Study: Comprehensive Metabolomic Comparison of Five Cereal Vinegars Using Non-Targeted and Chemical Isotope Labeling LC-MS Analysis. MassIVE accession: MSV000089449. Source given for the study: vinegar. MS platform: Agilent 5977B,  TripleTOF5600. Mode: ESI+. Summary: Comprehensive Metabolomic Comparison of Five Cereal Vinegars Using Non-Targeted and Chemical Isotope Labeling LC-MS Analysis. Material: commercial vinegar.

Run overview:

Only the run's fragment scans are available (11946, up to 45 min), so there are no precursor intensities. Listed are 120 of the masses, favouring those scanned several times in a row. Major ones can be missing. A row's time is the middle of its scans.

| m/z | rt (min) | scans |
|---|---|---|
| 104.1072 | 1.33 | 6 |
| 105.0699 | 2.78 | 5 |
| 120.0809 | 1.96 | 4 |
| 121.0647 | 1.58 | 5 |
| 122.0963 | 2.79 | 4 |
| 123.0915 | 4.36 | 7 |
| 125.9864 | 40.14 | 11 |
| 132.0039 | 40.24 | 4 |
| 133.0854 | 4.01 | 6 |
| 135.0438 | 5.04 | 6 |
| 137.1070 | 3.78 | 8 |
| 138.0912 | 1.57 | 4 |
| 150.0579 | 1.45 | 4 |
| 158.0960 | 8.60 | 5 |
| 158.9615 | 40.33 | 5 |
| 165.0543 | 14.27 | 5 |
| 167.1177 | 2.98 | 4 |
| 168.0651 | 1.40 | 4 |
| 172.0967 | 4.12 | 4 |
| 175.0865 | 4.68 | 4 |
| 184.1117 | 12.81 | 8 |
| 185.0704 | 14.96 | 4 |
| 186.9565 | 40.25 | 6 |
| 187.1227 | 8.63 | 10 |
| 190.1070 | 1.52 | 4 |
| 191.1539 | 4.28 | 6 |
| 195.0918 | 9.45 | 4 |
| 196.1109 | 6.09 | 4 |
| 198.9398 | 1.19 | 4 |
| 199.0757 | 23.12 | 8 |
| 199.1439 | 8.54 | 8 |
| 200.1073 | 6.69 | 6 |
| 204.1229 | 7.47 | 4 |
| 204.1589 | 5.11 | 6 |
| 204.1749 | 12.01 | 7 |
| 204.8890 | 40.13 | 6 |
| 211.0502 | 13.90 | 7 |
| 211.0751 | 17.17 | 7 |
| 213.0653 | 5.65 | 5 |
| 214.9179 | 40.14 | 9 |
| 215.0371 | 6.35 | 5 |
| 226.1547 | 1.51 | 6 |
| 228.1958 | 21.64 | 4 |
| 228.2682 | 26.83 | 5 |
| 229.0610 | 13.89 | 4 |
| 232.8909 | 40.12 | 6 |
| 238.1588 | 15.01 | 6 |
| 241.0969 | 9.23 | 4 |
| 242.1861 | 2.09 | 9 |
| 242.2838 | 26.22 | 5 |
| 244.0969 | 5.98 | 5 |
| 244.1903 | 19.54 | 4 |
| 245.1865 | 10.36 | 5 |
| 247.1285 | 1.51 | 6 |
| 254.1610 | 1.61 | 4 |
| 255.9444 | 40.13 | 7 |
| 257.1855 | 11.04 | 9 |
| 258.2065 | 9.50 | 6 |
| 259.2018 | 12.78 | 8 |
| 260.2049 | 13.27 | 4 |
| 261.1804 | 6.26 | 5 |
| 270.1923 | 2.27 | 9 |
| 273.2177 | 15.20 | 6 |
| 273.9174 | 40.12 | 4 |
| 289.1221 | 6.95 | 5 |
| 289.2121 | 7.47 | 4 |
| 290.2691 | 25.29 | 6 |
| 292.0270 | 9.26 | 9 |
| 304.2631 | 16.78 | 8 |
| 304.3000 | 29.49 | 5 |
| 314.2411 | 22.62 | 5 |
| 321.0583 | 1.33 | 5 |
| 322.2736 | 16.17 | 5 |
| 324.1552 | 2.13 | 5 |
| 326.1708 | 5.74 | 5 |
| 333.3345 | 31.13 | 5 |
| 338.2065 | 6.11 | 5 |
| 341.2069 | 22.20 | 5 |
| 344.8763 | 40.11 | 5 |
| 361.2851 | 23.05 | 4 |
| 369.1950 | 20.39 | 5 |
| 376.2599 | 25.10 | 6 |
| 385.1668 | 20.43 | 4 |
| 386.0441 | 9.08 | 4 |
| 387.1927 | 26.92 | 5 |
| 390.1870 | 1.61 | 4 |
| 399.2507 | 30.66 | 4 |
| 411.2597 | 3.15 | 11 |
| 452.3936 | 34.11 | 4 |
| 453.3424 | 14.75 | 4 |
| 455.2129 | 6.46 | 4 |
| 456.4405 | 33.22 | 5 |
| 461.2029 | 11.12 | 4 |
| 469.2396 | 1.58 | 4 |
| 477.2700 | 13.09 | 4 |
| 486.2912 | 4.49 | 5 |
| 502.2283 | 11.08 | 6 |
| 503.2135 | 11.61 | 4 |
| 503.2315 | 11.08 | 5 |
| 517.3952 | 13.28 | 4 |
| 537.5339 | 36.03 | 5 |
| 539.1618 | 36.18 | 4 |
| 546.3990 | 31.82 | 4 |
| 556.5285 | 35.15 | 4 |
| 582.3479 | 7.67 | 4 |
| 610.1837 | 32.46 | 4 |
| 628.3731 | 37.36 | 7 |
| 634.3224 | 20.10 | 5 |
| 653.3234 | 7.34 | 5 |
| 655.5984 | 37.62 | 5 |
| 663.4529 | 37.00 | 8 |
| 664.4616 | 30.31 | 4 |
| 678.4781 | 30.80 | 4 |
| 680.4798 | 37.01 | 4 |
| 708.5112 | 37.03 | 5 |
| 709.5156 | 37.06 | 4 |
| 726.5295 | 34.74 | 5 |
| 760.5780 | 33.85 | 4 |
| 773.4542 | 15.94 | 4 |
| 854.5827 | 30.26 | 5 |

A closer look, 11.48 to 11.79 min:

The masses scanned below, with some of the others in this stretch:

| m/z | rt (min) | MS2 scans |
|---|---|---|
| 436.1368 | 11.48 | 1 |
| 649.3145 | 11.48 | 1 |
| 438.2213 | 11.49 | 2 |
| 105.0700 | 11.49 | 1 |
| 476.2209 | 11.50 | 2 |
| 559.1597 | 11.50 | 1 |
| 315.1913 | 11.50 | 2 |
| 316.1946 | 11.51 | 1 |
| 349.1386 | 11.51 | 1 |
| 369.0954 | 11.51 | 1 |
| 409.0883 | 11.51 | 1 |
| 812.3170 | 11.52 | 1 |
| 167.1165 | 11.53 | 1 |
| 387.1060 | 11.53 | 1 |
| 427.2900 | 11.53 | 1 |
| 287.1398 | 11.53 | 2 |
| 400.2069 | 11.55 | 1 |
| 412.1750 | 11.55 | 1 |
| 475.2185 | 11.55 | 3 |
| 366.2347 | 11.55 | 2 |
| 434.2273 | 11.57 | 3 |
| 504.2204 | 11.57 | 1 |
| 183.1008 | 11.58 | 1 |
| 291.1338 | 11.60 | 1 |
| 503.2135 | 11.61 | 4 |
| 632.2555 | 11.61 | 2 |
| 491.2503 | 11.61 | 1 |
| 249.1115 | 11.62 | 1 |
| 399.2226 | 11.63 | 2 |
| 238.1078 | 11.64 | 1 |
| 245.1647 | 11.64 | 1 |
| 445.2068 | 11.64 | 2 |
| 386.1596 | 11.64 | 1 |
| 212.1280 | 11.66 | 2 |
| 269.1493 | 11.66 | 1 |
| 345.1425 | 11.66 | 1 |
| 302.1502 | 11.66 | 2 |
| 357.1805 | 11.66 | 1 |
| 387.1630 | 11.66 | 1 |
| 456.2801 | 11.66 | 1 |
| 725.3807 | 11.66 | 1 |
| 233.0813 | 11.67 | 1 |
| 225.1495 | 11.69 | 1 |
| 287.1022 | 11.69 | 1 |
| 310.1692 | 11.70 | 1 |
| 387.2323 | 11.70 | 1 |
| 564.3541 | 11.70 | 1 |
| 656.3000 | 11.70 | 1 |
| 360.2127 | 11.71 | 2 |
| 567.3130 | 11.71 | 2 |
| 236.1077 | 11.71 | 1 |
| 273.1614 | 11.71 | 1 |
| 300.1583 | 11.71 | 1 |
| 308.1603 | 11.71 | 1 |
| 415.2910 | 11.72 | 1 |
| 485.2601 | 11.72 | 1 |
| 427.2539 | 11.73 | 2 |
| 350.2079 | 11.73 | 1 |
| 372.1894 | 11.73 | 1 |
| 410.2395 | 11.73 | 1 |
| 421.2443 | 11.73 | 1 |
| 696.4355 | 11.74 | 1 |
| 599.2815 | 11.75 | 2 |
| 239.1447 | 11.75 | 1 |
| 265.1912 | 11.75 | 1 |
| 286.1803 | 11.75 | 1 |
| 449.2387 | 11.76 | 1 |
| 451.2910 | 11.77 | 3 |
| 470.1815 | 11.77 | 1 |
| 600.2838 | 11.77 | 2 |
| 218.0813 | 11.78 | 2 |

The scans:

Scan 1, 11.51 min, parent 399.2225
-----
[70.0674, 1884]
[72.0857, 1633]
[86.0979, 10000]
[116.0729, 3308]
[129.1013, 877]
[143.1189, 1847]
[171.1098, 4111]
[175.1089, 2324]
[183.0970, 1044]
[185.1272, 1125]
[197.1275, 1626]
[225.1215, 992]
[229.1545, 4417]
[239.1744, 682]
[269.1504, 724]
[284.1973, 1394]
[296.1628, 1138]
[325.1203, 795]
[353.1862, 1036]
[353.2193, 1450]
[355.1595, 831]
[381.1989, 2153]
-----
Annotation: Best ion formula, uncertain: C18H31N4O6+. This spectrum alone may not be enough to confirm it.

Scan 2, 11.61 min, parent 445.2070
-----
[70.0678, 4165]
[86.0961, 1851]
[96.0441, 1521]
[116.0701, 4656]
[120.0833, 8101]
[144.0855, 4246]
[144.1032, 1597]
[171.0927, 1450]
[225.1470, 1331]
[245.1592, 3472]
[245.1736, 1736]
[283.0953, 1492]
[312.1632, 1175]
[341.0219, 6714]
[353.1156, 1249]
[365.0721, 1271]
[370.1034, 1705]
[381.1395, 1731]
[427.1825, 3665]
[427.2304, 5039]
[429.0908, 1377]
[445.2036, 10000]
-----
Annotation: Small ions: 144.1032 C7H14NO2+, 116.0701 C5H10NO2+, 86.0961 C5H12N+. Commonly read as 86.0961 (leucine or isoleucine immonium), though other structures fit. No confident formula. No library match.

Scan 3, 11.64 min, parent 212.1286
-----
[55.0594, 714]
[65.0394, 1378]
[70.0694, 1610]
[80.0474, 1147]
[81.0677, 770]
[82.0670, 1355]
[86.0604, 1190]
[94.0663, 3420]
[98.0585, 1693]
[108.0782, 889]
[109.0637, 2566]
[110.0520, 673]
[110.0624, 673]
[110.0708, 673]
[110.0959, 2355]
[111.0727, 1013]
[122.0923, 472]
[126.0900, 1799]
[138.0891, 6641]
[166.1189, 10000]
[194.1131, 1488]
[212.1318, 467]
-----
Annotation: The ion is C11H18NO3+. A better scan would help confirm this. Much of the strong signal is not assigned to this ion.

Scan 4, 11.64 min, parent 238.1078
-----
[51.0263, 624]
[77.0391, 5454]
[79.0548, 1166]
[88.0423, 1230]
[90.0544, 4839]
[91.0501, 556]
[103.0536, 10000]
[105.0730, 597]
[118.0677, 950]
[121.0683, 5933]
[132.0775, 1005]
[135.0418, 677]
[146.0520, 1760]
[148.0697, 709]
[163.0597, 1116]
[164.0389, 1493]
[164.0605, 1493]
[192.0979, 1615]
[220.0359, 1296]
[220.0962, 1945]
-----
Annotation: Best ion formula, uncertain: C12H16NO4+. (p = 0.72).
Peak assignments:
- 77.0391 C6H5+
- 79.0548 C6H7+
- 90.0544 C3H8NO2+
- 103.0536 C8H7+
- 220.0962 C12H14NO3+

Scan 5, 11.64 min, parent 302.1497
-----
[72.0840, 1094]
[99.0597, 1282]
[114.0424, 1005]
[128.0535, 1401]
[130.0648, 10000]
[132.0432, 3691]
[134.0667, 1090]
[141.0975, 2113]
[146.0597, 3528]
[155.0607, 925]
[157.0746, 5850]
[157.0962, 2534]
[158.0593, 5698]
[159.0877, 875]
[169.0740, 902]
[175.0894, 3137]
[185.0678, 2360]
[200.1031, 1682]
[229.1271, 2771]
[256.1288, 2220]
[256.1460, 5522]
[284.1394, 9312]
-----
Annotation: [M+H]+ of C16H19N3O3; a weak lead is CC(C)C1NC(=O)C2CC3(O)c4ccccc4NC3N2C1=O or something close to it. (p = 0.55).
Peak assignments:
- 130.0648 C9H8N+
- 146.0597 C9H8NO+
- 155.0607 C10H7N2+
- 158.0593 C10H8NO+
- 200.1031 C8H14N3O3+
- 256.1460 C15H18N3O+
- 284.1394 C16H18N3O2+

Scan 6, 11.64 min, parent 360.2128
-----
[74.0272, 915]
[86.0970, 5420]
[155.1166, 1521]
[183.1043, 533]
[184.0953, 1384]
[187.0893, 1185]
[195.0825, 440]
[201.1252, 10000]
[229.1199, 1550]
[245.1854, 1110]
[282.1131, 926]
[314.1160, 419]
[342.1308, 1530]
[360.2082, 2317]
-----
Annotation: [M+H]+ of C16H29N3O6; a weak lead is Asp-Leu-Ile, CCC(C)C(NC(=O)C(CC(C)C)NC(=O)C(N)CC(=O)O)C(=O)O or something close to it. (p = 0.51).
Peak assignments:
- 86.0970 C5H12N+
- 201.1252 C9H17N2O3+
- 229.1199 C10H17N2O4+
- 245.1854 C12H25N2O3+

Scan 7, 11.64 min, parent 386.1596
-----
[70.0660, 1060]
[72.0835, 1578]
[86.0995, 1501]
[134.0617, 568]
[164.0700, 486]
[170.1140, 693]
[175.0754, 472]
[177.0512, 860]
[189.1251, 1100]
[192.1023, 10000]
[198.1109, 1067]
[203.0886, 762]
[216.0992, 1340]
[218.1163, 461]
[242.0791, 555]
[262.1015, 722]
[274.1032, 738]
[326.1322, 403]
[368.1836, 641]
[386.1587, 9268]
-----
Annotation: Ion C21H24NO6+, likely [M+H]+ of C21H23NO6; structure open. (p = 0.80).
Peak assignments:
- 70.0660 C4H8N+
- 164.0700 C9H10NO2+
- 175.0754 C11H11O2+
- 192.1023 C11H14NO2+
- 386.1587 C21H24NO6+ precursor

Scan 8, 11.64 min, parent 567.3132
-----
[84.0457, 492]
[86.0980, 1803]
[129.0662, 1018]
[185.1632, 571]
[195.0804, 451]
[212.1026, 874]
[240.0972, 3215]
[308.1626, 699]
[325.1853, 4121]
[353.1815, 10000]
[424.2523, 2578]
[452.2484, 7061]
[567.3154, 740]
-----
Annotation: Best ion formula, uncertain: C26H43N6O8+. A better scan would help confirm this. (p = 0.70).
Peak assignments:
- 84.0457 C4H6NO+
- 129.0662 C5H9N2O2+
- 195.0804 C14H11O+
- 212.1026 C9H14N3O3+
- 353.1815 C16H25N4O5+
- 452.2484 C21H34N5O6+
- 567.3154 C26H43N6O8+ precursor

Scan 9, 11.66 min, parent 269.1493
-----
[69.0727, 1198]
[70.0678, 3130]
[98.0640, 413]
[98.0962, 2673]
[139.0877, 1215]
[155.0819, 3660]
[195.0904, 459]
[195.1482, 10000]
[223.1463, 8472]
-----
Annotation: Ion C13H21N2O4+, likely [M+H]+ of C13H20N2O4; structure open.

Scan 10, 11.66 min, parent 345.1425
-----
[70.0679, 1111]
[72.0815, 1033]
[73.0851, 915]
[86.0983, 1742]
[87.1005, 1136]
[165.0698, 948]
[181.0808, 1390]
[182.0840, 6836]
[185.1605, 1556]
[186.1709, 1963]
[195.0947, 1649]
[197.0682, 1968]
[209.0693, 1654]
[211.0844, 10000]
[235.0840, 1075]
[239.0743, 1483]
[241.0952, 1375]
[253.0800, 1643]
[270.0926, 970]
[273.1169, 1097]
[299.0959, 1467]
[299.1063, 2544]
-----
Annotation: Small ions: 72.0815 C4H10N+. No confident formula. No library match.

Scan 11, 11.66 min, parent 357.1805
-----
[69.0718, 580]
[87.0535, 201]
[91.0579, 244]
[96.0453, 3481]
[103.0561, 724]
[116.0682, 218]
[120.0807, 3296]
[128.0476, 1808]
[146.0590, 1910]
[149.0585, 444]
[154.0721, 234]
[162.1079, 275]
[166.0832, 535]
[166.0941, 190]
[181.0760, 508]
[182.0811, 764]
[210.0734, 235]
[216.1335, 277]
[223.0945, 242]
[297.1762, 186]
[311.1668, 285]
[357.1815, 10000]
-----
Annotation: Small ions: 120.0807 C8H10N+, 96.0453 C5H6NO+. Commonly read as 120.0807 (phenylalanine immonium), though other structures fit. No confident formula. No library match.

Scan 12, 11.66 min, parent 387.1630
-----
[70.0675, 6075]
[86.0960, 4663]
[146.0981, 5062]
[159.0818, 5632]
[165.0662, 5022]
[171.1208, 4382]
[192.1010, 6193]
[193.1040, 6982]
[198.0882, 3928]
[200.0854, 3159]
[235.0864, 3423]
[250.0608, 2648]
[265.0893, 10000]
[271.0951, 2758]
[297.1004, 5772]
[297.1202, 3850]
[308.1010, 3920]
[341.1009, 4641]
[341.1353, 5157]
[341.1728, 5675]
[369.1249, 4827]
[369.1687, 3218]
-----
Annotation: Best ion formula, uncertain: C21H24NO6+. The selected precursor is its M+1 isotope peak.

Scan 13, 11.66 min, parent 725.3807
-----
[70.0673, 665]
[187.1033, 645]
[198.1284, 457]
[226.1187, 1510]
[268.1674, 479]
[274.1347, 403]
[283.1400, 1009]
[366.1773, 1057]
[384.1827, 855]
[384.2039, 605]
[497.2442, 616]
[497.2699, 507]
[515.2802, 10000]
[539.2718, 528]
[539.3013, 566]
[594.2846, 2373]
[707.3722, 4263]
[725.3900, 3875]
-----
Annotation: Neutral losses: H2O to 707.3722. Ranked ion formulas (unconfirmed): C38H58N2NaO8S+ 0.26. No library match.

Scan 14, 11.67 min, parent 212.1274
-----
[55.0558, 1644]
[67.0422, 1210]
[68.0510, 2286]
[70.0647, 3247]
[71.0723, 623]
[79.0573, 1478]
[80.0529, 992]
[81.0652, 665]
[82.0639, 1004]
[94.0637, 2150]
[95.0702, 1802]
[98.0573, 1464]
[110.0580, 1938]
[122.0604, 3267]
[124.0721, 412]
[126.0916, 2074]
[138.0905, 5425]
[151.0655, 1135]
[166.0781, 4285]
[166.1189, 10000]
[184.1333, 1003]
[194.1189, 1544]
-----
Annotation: The ion is C11H18NO3+.

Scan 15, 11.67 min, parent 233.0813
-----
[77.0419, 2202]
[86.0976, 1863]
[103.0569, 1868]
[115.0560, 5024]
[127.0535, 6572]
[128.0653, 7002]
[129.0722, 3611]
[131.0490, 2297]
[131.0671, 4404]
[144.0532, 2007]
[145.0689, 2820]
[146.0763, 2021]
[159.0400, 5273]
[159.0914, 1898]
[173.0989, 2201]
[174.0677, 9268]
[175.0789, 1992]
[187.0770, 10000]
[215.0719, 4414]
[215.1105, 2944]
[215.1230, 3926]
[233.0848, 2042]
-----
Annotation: Neutral losses: H2O to 215.0719, CH2O2 to 187.0770. Small ions: 86.0976 C5H12N+. Commonly read as 86.0976 (leucine or isoleucine immonium), though other structures fit. No confident formula. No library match.

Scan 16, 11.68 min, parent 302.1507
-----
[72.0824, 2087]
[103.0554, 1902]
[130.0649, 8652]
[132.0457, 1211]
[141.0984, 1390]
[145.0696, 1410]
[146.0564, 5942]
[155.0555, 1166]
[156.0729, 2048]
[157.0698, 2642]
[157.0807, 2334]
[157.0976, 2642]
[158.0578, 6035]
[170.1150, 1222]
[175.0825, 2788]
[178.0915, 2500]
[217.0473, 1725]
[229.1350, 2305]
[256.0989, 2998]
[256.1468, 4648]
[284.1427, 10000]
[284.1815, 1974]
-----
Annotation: Best ion formula, uncertain: C16H20N3O3+.

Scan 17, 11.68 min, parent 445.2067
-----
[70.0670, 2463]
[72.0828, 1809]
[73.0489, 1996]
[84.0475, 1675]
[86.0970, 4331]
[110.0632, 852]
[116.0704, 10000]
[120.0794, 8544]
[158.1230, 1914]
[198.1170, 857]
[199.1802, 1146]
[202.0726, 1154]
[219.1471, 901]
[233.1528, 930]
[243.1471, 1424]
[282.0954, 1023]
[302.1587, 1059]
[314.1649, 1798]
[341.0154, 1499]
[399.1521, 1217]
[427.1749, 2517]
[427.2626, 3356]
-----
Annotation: Small ions: 116.0704 C5H10NO2+, 86.0970 C5H12N+. Commonly read as 86.0970 (leucine or isoleucine immonium), though other structures fit. No confident formula. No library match.

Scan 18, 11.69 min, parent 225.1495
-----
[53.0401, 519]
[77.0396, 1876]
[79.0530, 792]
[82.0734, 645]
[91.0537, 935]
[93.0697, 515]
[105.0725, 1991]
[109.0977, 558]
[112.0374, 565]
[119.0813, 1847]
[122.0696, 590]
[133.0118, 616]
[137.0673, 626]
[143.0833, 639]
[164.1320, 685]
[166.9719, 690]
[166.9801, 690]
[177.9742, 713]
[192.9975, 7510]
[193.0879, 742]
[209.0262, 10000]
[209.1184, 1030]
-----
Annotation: Best ion formula, uncertain: C13H21O3+. This spectrum alone may not be enough to confirm it. Much of the strong signal is not assigned to this ion.

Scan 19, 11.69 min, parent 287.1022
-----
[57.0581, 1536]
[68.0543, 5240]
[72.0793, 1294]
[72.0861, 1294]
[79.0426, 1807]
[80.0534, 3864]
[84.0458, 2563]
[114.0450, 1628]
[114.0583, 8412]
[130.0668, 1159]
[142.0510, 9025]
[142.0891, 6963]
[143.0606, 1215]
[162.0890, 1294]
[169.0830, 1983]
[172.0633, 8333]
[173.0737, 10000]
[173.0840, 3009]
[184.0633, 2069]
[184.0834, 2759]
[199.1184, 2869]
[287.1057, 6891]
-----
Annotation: Small ions: 143.0606 C9H7N2+, 142.0510 C6H8NO3+. No confident formula. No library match.

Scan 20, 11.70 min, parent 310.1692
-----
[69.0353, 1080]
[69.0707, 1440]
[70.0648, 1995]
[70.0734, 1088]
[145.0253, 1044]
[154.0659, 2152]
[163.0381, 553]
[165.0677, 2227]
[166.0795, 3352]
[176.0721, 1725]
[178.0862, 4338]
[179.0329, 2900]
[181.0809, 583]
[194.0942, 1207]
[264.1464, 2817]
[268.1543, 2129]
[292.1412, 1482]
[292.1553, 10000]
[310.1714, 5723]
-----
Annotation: Small ions: 70.0648 C4H8N+, 69.0707 C5H9+. Commonly read as 70.0648 (proline immonium), though other structures fit. No confident formula. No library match.

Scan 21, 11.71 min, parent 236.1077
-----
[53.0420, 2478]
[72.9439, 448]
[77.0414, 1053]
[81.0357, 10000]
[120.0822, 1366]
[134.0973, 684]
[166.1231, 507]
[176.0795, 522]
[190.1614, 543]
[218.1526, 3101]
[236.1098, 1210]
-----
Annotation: Small ions: 120.0822 C8H10N+. No confident formula. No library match.

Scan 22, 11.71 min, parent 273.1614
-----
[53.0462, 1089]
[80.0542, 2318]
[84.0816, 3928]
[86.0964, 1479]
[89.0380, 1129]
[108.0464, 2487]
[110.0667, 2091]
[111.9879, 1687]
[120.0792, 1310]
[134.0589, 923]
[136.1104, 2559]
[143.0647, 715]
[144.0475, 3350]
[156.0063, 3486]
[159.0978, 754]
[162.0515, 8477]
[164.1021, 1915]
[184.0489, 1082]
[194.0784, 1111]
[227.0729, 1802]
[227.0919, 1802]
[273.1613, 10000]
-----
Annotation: Small ions: 86.0964 C5H12N+, 84.0816 C5H10N+. Commonly read as 86.0964 (leucine or isoleucine immonium), 84.0816 (lysine or pipecolate immonium), though other structures fit. No confident formula. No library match.

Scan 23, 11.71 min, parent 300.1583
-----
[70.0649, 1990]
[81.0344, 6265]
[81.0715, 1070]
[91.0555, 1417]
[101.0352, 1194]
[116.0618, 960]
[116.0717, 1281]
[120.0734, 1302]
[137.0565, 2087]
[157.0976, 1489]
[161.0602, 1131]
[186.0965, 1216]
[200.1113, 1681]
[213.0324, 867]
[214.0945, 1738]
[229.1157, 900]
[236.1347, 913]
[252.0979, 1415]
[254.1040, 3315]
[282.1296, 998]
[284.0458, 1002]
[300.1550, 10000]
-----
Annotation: Best ion formula, uncertain: C18H22NO3+.

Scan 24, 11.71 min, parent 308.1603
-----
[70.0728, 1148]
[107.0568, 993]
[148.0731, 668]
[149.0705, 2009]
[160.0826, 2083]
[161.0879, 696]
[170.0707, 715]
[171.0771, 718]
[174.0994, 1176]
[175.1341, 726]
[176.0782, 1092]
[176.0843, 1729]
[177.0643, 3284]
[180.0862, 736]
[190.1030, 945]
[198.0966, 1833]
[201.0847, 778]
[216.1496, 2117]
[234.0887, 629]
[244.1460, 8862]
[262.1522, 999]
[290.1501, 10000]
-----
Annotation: Best ion formula, uncertain: C18H23NNaO2+. Another ion of the same compound would help confirm this.

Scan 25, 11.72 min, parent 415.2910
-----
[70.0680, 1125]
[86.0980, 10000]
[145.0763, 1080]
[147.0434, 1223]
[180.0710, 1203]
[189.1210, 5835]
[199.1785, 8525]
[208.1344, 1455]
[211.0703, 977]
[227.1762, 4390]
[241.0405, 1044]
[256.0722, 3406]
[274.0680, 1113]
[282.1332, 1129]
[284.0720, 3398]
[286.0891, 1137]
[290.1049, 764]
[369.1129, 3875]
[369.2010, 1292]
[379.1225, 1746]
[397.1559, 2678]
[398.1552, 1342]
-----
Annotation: Best ion formula, uncertain: C20H39N4O5+. Much of the strong signal is not assigned to this ion.

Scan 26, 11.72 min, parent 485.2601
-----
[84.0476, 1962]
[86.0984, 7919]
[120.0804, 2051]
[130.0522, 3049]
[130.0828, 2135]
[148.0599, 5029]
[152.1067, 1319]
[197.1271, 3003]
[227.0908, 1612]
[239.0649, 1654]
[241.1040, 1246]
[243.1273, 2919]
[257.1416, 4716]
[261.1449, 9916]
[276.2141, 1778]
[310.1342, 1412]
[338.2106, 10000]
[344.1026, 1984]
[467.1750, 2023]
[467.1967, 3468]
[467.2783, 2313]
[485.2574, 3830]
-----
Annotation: Best ion formula, uncertain: C22H37N4O8+. (p = 0.54).
Peak assignments:
- 120.0804 C8H10N+
- 130.0522 C8H6N2+•
- 148.0599 C5H10NO4+
- 152.1067 C9H14NO+
- 241.1040 C7H17N2O7+
- 243.1273 C15H17NO2+•
- 261.1449 C11H21N2O5+
- 485.2574 C22H37N4O8+ precursor

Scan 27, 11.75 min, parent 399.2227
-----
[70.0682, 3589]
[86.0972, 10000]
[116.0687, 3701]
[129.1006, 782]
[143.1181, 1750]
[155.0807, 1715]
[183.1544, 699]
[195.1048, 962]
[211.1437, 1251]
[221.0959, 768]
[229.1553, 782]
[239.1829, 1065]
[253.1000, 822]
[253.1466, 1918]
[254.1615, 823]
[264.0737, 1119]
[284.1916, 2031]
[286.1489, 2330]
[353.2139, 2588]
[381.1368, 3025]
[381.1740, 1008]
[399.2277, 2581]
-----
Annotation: Best ion formula, uncertain: C18H31N4O6+. This spectrum alone may not be enough to confirm it. (p = 0.53).
Peak assignments:
- 86.0972 C5H12N+
- 143.1181 C7H15N2O+
- 211.1437 C11H19N2O2+
- 221.0959 C16H13O+
- 229.1553 C11H21N2O3+
- 254.1615 C10H24NO6+
- 399.2277 C18H31N4O6+ precursor

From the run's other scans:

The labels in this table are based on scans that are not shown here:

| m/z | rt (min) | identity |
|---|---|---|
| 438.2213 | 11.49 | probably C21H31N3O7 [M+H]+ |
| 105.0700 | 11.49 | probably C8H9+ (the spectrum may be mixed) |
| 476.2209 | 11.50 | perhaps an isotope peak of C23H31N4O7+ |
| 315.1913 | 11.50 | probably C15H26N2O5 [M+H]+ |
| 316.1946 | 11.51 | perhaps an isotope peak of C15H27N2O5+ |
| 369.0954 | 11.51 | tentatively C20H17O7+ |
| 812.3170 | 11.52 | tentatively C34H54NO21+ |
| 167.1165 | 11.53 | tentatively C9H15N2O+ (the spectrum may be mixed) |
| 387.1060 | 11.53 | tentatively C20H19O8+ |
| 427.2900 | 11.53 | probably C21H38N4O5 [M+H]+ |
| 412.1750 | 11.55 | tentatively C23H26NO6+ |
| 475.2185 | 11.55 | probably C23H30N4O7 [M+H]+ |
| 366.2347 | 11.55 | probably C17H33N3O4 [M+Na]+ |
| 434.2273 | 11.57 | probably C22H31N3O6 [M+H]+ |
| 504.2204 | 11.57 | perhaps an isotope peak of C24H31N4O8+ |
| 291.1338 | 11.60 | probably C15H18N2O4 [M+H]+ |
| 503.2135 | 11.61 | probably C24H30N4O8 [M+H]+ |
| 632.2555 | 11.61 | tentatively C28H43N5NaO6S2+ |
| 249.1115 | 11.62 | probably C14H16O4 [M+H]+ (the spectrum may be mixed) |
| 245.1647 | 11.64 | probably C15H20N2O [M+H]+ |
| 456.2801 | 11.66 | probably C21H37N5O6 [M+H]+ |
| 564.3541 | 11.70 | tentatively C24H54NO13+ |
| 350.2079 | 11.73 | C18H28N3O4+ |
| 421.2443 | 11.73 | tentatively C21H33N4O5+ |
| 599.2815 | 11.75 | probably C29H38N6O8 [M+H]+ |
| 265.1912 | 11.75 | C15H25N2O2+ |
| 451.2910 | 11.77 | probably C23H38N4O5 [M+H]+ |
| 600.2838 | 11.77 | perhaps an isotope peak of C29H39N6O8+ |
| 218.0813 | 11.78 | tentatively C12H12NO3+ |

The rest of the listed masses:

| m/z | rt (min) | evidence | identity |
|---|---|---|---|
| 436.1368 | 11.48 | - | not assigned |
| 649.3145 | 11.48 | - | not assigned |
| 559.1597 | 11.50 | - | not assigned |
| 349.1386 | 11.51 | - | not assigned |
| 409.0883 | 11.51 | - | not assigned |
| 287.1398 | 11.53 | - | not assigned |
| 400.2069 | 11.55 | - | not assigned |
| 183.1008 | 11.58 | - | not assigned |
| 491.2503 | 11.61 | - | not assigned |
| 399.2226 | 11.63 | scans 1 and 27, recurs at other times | tentatively C18H31N4O6+ (perhaps background, or a peak's tail) |
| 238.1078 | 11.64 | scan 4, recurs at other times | tentatively C12H16NO4+ (perhaps background, or a peak's tail) |
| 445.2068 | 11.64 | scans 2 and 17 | not assigned |
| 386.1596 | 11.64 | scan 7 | probably C21H23NO6 [M+H]+ |
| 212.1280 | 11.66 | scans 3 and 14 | probably C11H18NO3+ (the spectrum may be mixed) |
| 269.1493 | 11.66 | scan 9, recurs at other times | probably C13H20N2O4 [M+H]+ (perhaps background, or a peak's tail) |
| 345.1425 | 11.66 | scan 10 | not assigned |
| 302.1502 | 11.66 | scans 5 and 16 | tentatively CC(C)C1NC(=O)C2CC3(O)c4ccccc4NC3N2C1=O or an isomer, C16H19N3O3 [M+H]+ |
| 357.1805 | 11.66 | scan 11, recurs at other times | not assigned (perhaps background, or a peak's tail) |
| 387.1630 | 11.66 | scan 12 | perhaps an isotope peak of C21H24NO6+ |
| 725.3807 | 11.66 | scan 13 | not assigned |
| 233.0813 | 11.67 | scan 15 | not assigned |
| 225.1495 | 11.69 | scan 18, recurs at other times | tentatively C13H21O3+ (the spectrum may be mixed) (perhaps background, or a peak's tail) |
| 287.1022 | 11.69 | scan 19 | not assigned |
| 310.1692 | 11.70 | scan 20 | not assigned |
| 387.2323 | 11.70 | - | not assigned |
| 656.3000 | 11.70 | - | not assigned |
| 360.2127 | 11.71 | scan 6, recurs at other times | tentatively Asp-Leu-Ile or an isomer, C16H29N3O6 [M+H]+ (perhaps background, or a peak's tail) |
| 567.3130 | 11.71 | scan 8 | tentatively C26H43N6O8+ |
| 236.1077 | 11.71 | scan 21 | not assigned |
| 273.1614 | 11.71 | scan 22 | not assigned |
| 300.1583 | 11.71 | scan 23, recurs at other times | tentatively C18H22NO3+ (perhaps background, or a peak's tail) |
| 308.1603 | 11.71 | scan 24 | tentatively C18H23NNaO2+ |
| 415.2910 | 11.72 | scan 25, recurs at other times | tentatively C20H39N4O5+ (the spectrum may be mixed) (perhaps background, or a peak's tail) |
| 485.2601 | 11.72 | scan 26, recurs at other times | tentatively C22H37N4O8+ (perhaps background, or a peak's tail) |
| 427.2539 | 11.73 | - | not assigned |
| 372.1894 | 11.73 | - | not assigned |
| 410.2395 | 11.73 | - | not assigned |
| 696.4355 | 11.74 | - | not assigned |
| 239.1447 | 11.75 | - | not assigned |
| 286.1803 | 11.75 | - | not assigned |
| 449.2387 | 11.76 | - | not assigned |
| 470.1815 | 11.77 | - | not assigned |